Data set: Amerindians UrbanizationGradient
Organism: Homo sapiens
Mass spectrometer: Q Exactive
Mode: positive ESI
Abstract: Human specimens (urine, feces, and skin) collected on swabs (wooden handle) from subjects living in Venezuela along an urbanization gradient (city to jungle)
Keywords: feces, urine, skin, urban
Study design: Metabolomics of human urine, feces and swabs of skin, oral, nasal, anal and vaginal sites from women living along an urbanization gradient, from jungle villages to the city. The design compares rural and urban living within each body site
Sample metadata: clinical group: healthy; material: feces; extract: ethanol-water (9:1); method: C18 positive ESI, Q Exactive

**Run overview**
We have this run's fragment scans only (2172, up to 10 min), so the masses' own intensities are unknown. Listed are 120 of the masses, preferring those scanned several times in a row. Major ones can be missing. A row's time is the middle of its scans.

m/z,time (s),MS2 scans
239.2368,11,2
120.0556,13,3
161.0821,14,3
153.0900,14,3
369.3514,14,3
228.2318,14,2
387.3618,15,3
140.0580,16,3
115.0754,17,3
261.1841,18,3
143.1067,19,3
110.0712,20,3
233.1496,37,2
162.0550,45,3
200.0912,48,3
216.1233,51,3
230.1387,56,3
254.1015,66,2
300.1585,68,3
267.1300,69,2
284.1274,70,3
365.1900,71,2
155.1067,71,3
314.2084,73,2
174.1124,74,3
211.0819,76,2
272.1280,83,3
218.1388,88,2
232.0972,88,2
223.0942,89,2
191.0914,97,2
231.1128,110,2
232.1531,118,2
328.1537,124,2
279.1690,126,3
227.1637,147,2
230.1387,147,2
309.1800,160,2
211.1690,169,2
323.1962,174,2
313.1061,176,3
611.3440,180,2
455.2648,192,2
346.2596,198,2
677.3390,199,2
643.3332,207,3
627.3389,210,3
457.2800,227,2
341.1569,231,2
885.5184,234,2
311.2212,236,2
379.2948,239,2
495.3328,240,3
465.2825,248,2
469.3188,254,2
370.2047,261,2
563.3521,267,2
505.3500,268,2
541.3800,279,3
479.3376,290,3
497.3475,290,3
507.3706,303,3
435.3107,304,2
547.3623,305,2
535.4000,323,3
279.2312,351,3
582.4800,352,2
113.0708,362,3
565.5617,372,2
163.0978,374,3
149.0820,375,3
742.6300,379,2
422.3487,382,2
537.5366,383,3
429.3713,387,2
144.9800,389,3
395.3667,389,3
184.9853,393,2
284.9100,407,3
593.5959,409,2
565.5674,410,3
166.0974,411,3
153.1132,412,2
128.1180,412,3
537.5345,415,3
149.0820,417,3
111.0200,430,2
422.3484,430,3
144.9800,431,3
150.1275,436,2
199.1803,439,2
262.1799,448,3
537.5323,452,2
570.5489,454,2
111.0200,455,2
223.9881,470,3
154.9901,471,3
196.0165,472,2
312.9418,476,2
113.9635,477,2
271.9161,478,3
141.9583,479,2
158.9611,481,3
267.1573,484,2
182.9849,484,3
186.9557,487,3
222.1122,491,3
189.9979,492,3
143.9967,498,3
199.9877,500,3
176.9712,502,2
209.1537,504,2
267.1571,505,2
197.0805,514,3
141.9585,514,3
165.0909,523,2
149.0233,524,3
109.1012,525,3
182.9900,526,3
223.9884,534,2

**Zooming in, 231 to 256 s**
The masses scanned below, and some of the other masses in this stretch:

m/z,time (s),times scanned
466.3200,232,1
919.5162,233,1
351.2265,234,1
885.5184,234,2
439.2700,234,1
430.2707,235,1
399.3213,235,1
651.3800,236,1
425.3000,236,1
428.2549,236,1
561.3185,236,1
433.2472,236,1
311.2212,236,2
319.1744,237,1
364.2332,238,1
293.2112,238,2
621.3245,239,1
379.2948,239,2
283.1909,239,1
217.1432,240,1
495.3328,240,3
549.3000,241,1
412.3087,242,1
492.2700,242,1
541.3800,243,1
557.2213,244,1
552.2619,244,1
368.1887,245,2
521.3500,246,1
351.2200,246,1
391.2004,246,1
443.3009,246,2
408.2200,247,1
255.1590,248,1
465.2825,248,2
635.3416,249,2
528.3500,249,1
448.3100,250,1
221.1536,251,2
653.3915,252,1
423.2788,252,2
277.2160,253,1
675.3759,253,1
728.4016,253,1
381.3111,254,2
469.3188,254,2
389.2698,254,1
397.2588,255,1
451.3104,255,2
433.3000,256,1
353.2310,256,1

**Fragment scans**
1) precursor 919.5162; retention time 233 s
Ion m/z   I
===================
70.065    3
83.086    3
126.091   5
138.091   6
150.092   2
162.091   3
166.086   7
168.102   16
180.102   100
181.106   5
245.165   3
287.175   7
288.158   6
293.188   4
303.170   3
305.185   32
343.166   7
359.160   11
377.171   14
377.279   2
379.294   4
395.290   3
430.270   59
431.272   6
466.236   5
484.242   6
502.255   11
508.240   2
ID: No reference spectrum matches. No confident formula. Fragments with one fitting formula: 138.091 C8H12NO+, 126.091 C7H12NO+.

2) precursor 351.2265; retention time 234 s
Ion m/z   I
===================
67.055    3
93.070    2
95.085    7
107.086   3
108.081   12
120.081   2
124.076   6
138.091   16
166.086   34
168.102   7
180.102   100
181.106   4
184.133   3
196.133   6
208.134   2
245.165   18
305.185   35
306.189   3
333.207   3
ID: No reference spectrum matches. Formula candidates: C19H31N2O4+ 0.32. Losses from the precursor: C2H6O to 305.185. Fragments with one fitting formula: 138.091 C8H12NO+, 124.076 C7H10NO+, 108.081 C7H10N+, 95.085 C7H11+.

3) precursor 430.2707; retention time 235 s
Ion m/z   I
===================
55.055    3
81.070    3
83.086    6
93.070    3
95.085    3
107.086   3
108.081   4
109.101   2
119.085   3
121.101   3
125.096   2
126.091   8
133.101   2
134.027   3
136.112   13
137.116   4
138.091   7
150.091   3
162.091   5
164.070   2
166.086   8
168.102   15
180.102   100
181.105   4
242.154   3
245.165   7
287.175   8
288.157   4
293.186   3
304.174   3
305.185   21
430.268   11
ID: The ion is C24H36N3O4+.
Peaks:
- 83.086: C6H11+
- 126.091: C7H12NO+
- 136.112: C9H14N+
- 138.091: C8H12NO+
- 162.091: C10H12NO+
- 166.086: C9H12NO2+
- 168.102: C9H14NO2+
- 180.102: C10H14NO2+
- 245.165: C15H21N2O+
- 287.175: C17H23N2O2+
- 305.185: C17H25N2O3+
- 430.268: precursor

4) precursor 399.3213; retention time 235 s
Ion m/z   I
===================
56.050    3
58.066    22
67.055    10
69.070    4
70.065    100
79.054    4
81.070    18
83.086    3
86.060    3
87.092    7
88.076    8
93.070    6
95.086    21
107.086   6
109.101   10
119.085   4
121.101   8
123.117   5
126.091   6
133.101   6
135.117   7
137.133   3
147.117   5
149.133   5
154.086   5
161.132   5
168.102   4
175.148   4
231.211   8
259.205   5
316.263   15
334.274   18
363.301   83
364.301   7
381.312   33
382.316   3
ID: Ion C22H43N2O4+, likely [M+H]+ of C22H42N2O4; structure open.
Peaks:
- 58.066: C3H8N+
- 67.055: C5H7+
- 69.070: C5H9+
- 70.065: C4H8N+
- 81.070: C6H9+
- 87.092: C4H11N2+
- 88.076: C4H10NO+
- 93.070: C7H9+
- 95.086: C7H11+
- 107.086: C8H11+
- 109.101: C8H13+
- 119.085: C9H11+
- 121.101: C9H13+
- 123.117: C9H15+
- 126.091: C7H12NO+
- 133.101: C10H13+
- 135.117: C10H15+
- 147.117: C11H15+
- 149.133: C11H17+
- 154.086: C8H12NO2+
- 161.132: C12H17+
- 168.102: C9H14NO2+
- 316.263: C21H34NO+
- 334.274: C21H36NO2+
- 363.301: C22H39N2O2+
- 381.312: C22H41N2O3+

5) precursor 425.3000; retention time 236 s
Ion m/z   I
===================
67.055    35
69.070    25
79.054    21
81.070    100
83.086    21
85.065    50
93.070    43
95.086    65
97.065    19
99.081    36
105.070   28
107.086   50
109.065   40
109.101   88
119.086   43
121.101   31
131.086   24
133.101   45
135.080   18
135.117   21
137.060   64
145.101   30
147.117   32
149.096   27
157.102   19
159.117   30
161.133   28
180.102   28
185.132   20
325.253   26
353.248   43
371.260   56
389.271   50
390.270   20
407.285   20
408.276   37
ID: Formula C23H40N2O5 ([M+H]+), rings plus double bonds: 5. No structure assigned.
Peaks:
- 67.055: C5H7+
- 69.070: C5H9+
- 79.054: C6H7+
- 81.070: C6H9+
- 83.086: C6H11+
- 85.065: C5H9O+
- 93.070: C7H9+
- 95.086: C7H11+
- 97.065: C6H9O+
- 99.081: C6H11O+
- 105.070: C8H9+
- 107.086: C8H11+
- 109.065: C7H9O+
- 109.101: C8H13+
- 119.086: C9H11+
- 121.101: C9H13+
- 131.086: C10H11+
- 133.101: C10H13+
- 135.080: C9H11O+
- 135.117: C10H15+
- 137.060: C8H9O2+
- 145.101: C11H13+
- 147.117: C11H15+
- 149.096: C10H13O+
- 157.102: C12H13+
- 159.117: C12H15+
- 161.133: C12H17+
- 180.102: C10H14NO2+
- 185.132: C14H17+
- 408.276: C23H38NO5+

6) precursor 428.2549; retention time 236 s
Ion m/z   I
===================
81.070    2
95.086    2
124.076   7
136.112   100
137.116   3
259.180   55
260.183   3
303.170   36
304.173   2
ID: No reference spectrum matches. Formula candidates: C24H34N3O4+ 0.17. Fragments with one fitting formula: 136.112 C9H14N+, 124.076 C7H10NO+.

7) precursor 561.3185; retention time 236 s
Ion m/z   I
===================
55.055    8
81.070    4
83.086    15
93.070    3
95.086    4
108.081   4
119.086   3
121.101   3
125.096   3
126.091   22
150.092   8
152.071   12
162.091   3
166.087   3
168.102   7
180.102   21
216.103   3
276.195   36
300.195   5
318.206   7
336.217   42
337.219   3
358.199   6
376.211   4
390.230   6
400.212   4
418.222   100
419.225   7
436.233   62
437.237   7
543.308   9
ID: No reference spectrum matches. No confident formula. Fragments with one fitting formula: 152.071 C8H10NO2+, 150.092 C9H12NO+, 126.091 C7H12NO+, 83.086 C6H11+, 55.055 C4H7+.

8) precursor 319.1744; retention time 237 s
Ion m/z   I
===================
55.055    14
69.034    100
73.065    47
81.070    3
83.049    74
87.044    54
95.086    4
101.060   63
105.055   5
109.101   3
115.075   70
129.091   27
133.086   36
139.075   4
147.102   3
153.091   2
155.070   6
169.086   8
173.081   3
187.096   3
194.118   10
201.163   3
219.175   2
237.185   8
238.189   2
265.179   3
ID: Ion C15H27O7+, likely [M+H]+ of C15H26O7; structure open.
Peaks:
- 55.055: C4H7+
- 69.034: C4H5O+
- 73.065: C4H9O+
- 83.049: C5H7O+
- 87.044: C4H7O2+
- 101.060: C5H9O2+
- 105.055: C4H9O3+
- 115.075: C6H11O2+
- 129.091: C7H13O2+
- 133.086: C6H13O3+
- 155.070: C8H11O3+
- 169.086: C9H13O3+

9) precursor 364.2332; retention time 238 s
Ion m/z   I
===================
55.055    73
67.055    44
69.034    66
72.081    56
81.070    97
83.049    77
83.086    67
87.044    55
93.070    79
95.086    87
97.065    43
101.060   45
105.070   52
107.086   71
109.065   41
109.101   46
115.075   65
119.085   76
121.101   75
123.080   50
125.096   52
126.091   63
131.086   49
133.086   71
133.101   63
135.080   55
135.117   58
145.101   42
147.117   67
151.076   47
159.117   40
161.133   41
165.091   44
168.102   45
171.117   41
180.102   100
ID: Best ion formula, uncertain: C17H34NO7+. This ion alone may not settle the call.
Peaks:
- 55.055: C4H7+
- 67.055: C5H7+
- 69.034: C4H5O+
- 72.081: C4H10N+
- 81.070: C6H9+
- 83.049: C5H7O+
- 83.086: C6H11+
- 87.044: C4H7O2+
- 93.070: C7H9+
- 95.086: C7H11+
- 97.065: C6H9O+
- 101.060: C5H9O2+
- 105.070: C8H9+
- 107.086: C8H11+
- 109.065: C7H9O+
- 109.101: C8H13+
- 115.075: C6H11O2+
- 119.085: C9H11+
- 121.101: C9H13+
- 123.080: C8H11O+
- 125.096: C8H13O+
- 126.091: C7H12NO+
- 131.086: C10H11+
- 133.086: C6H13O3+
- 133.101: C10H13+
- 135.080: C9H11O+
- 135.117: C10H15+
- 145.101: C11H13+
- 147.117: C11H15+
- 151.076: C9H11O2+
- 159.117: C12H15+
- 161.133: C12H17+
- 165.091: C10H13O2+
- 168.102: C9H14NO2+
- 171.117: C13H15+
- 180.102: C10H14NO2+

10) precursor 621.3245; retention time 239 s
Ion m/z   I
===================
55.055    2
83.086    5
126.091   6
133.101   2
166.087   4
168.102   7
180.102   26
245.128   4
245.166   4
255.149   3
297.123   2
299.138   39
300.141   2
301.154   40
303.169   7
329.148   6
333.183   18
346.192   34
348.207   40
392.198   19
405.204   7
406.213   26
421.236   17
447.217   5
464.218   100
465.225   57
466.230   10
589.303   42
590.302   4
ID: Best ion formula, uncertain: C34H45N4O7+. This scan alone may not settle the call.
Peaks:
- 83.086: C6H11+
- 126.091: C7H12NO+
- 166.087: C9H12NO2+
- 168.102: C9H14NO2+
- 180.102: C10H14NO2+
- 245.128: C14H17N2O2+
- 245.166: C15H21N2O+
- 299.138: C17H19N2O3+
- 301.154: C17H21N2O3+
- 303.169: C17H23N2O3+
- 329.148: C18H21N2O4+
- 333.183: C21H23N3O+•
- 346.192: C22H24N3O+
- 348.207: C22H26N3O+
- 392.198: C23H26N3O3+
- 405.204: C21H29N2O6+
- 406.213: C24H28N3O3+
- 447.217: C28H31O5+
- 464.218: C26H30N3O5+
- 465.225: C26H31N3O5+•
- 589.303: C33H41N4O6+

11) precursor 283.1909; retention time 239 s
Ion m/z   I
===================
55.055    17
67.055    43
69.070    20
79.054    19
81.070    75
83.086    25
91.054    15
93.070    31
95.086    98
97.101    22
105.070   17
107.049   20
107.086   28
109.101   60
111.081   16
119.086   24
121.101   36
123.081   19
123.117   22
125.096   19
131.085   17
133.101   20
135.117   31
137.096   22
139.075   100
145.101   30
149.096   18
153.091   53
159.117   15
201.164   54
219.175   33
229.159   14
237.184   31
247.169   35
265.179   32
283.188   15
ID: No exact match. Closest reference: 1-methyl-4-(6-methylhept-5-en-2-yl)-2,3-dioxabicyclo[2.2.2]oct-5-ene, CC(C)=CCCC(C)C12C=CC(C)(CC1)OO2 ([M+H]+ 237.1849), shifted by +46.0055 (+CH2O2). (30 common, 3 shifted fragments) Ion C16H27O4+, neutral C16H26O4. The formula is firmer than the structure.
Peaks:
- 55.055: C4H7+
- 67.055: C5H7+
- 69.070: C5H9+
- 79.054: C6H7+
- 81.070: C6H9+
- 83.086: C6H11+
- 91.054: C7H7+
- 93.070: C7H9+
- 95.086: C7H11+
- 97.101: C7H13+
- 105.070: C8H9+
- 107.086: C8H11+
- 109.101: C8H13+
- 111.081: C7H11O+
- 119.086: C9H11+
- 121.101: C9H13+
- 123.081: C8H11O+
- 123.117: C9H15+
- 125.096: C8H13O+
- 131.085: C10H11+
- 133.101: C10H13+
- 135.117: C10H15+
- 139.075: C8H11O2+
- 145.101: C11H13+
- 153.091: C9H13O2+
- 201.164: C15H21+
- 219.175: C15H23O+
- 237.184: C15H25O2+
- 247.169: C16H23O2+
- 265.179: C16H25O3+
- 283.188: precursor

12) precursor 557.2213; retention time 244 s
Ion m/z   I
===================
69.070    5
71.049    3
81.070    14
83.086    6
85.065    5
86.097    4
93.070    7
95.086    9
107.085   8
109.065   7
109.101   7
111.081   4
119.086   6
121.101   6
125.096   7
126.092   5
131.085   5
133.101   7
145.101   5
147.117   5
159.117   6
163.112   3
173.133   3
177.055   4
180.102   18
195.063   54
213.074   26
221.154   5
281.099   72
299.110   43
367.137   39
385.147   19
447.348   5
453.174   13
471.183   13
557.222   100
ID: Likely CC(O)CC(=O)OC(C)CC(=O)OC(C)CC(=O)OC(C)CC(=O)OC(C)CC(=O)OC(C)CC(=O)O (C24H38O13, [M+Na]+).
Peaks:
- 69.070: C5H9+
- 81.070: C6H9+
- 83.086: C6H11+
- 85.065: C5H9O+
- 93.070: C7H9+
- 95.086: C7H11+
- 107.085: C8H11+
- 109.065: C7H9O+
- 109.101: C8H13+
- 111.081: C7H11O+
- 119.086: C9H11+
- 121.101: C9H13+
- 125.096: C8H13O+
- 131.085: C10H11+
- 133.101: C10H13+
- 145.101: C11H13+
- 147.117: C11H15+
- 159.117: C12H15+
- 173.133: C13H17+
- 177.055: C10H9O3+
- 195.063: C8H12NaO4+
- 213.074: C8H14NaO5+
- 221.154: C14H21O2+
- 281.099: C12H18NaO6+
- 299.110: C12H20NaO7+
- 367.137: C16H24NaO8+
- 385.147: C16H26NaO9+
- 471.183: C20H32NaO11+
- 557.222: precursor
Structure candidates for C24H38O13 [M+Na]+, most likely first:
- CC(O)CC(=O)OC(C)CC(=O)OC(C)CC(=O)OC(C)CC(=O)OC(C)CC(=O)OC(C)CC(=O)O (0.76)
- not listed (0.24)

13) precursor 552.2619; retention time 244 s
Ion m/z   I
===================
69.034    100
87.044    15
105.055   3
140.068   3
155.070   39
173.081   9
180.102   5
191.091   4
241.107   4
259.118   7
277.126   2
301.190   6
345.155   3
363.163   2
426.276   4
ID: Likely CC(O)CC(=O)OC(C)CC(=O)OC(C)CC(=O)OC(C)CC(=O)OC(C)CC(=O)OC(C)CC(=O)O (C24H38O13, [M+NH4]+). Class: Carboxylic acids and derivatives.
Peaks:
- 69.034: C4H5O+
- 87.044: C4H7O2+
- 155.070: C8H11O3+
- 173.081: C8H13O4+
- 180.102: C10H14NO2+
- 241.107: C12H17O5+
- 259.118: C12H19O6+
Structure candidates for C24H38O13 [M+NH4]+, most likely first:
- CC(O)CC(=O)OC(C)CC(=O)OC(C)CC(=O)OC(C)CC(=O)OC(C)CC(=O)OC(C)CC(=O)O (0.77)
- not listed (0.23)

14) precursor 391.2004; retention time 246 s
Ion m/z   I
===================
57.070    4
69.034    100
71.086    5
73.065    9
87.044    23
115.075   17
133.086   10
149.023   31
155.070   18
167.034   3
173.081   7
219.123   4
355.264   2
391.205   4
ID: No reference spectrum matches. Formula candidates: C16H31N4O5S+ 0.15. Fragments with one fitting formula: 155.070 C8H11O3+, 133.086 C6H13O3+, 115.075 C6H11O2+, 87.044 C4H7O2+, 73.065 C4H9O+, 71.086 C5H11+, 69.034 C4H5O+.

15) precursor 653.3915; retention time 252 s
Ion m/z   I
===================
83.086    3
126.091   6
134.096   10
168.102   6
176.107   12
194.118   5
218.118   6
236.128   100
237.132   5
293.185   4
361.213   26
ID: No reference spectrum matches. No confident formula. Fragments with one fitting formula: 134.096 C9H12N+, 126.091 C7H12NO+.

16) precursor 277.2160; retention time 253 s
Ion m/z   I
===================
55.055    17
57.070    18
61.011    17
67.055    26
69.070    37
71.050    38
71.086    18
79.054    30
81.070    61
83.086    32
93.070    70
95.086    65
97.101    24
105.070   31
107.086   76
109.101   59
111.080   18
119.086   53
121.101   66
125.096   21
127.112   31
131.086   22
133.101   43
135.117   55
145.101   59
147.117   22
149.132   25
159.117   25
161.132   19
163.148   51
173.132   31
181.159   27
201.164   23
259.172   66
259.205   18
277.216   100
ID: The ion is C18H29O2+.
Peaks:
- 55.055: C4H7+
- 57.070: C4H9+
- 67.055: C5H7+
- 69.070: C5H9+
- 71.050: C4H7O+
- 71.086: C5H11+
- 79.054: C6H7+
- 81.070: C6H9+
- 83.086: C6H11+
- 93.070: C7H9+
- 95.086: C7H11+
- 97.101: C7H13+
- 105.070: C8H9+
- 107.086: C8H11+
- 109.101: C8H13+
- 111.080: C7H11O+
- 119.086: C9H11+
- 121.101: C9H13+
- 125.096: C8H13O+
- 127.112: C8H15O+
- 131.086: C10H11+
- 133.101: C10H13+
- 135.117: C10H15+
- 145.101: C11H13+
- 147.117: C11H15+
- 149.132: C11H17+
- 159.117: C12H15+
- 161.132: C12H17+
- 163.148: C12H19+
- 173.132: C13H17+
- 181.159: C12H21O+
- 201.164: C15H21+
- 259.205: C18H27O+
- 277.216: precursor

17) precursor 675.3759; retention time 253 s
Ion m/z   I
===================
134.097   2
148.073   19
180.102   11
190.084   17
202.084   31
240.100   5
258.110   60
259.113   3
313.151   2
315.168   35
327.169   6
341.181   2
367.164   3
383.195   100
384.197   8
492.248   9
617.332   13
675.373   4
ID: Best ion formula, uncertain: C28H60NaO16+. This ion alone may not settle the call.

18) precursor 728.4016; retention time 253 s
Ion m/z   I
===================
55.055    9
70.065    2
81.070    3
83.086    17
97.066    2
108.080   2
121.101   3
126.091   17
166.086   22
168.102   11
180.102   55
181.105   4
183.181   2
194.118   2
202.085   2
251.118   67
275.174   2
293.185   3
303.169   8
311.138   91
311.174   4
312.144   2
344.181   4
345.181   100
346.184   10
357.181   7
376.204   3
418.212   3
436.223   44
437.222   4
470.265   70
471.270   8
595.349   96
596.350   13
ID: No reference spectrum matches. No confident formula. Fragments with one fitting formula: 126.091 C7H12NO+, 83.086 C6H11+, 55.055 C4H7+.

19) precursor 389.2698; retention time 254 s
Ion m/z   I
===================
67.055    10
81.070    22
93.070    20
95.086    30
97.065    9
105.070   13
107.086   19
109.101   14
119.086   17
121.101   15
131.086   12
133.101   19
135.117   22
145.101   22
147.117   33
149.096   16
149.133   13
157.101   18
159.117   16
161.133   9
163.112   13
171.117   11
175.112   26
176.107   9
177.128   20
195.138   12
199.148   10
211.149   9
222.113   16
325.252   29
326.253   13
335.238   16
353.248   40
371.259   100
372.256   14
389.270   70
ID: The ion is C24H37O4+.
Peaks:
- 67.055: C5H7+
- 81.070: C6H9+
- 93.070: C7H9+
- 95.086: C7H11+
- 97.065: C6H9O+
- 105.070: C8H9+
- 107.086: C8H11+
- 109.101: C8H13+
- 119.086: C9H11+
- 121.101: C9H13+
- 131.086: C10H11+
- 133.101: C10H13+
- 135.117: C10H15+
- 145.101: C11H13+
- 147.117: C11H15+
- 149.096: C10H13O+
- 149.133: C11H17+
- 157.101: C12H13+
- 159.117: C12H15+
- 161.133: C12H17+
- 163.112: C11H15O+
- 171.117: C13H15+
- 175.112: C12H15O+
- 177.128: C12H17O+
- 195.138: C12H19O2+
- 199.148: C15H19+
- 211.149: C16H19+
- 325.252: C23H33O+
- 335.238: C24H31O+
- 353.248: C24H33O2+
- 371.259: C24H35O3+
- 389.270: precursor

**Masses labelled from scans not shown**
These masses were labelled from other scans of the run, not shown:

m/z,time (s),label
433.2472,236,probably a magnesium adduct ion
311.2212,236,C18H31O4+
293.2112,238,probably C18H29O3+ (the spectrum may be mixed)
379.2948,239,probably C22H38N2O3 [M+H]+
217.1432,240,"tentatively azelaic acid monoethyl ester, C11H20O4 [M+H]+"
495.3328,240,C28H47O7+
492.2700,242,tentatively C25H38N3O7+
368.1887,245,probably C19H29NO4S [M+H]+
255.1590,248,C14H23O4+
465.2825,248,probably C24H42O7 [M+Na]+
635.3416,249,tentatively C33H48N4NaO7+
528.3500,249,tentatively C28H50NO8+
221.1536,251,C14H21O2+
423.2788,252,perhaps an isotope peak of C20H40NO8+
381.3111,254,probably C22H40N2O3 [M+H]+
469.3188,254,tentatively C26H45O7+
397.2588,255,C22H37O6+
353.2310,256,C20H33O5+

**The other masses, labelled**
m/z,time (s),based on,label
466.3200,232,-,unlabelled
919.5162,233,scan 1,unlabelled
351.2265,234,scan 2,unlabelled
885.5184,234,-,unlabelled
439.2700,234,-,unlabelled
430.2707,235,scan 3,C24H36N3O4+
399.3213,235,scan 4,probably C22H42N2O4 [M+H]+
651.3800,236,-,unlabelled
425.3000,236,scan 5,probably C23H40N2O5 [M+H]+
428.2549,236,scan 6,unlabelled
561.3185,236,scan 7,unlabelled
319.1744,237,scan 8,probably C15H26O7 [M+H]+
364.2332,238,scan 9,tentatively C17H34NO7+
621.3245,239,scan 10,tentatively C34H45N4O7+
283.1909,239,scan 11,probably C16H26O4 [M+H]+
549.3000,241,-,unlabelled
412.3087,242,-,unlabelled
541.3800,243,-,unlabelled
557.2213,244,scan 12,"likely CC(O)CC(=O)OC(C)CC(=O)OC(C)CC(=O)OC(C)CC(=O)OC(C)CC(=O)OC(C)CC(=O)O, C24H38O13 [M+Na]+, usually a lab contaminant"
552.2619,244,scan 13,"likely CC(O)CC(=O)OC(C)CC(=O)OC(C)CC(=O)OC(C)CC(=O)OC(C)CC(=O)OC(C)CC(=O)O, C24H38O13 [M+NH4]+, usually a lab contaminant"
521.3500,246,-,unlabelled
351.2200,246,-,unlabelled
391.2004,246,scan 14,unlabelled
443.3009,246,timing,probably [M+H]+ of the molecule that gives 465.2825 (C24H42O7)
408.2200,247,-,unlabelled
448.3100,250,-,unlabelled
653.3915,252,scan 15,unlabelled
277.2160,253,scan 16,C18H29O2+
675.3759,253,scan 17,tentatively C28H60NaO16+
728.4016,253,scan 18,unlabelled
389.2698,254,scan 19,C24H37O4+
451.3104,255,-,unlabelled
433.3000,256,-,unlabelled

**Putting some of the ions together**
- At 248 s, 2 masses probably come from one molecule, C24H42O7: 465.2825 [M+Na]+ and 443.3009 [M+H]+.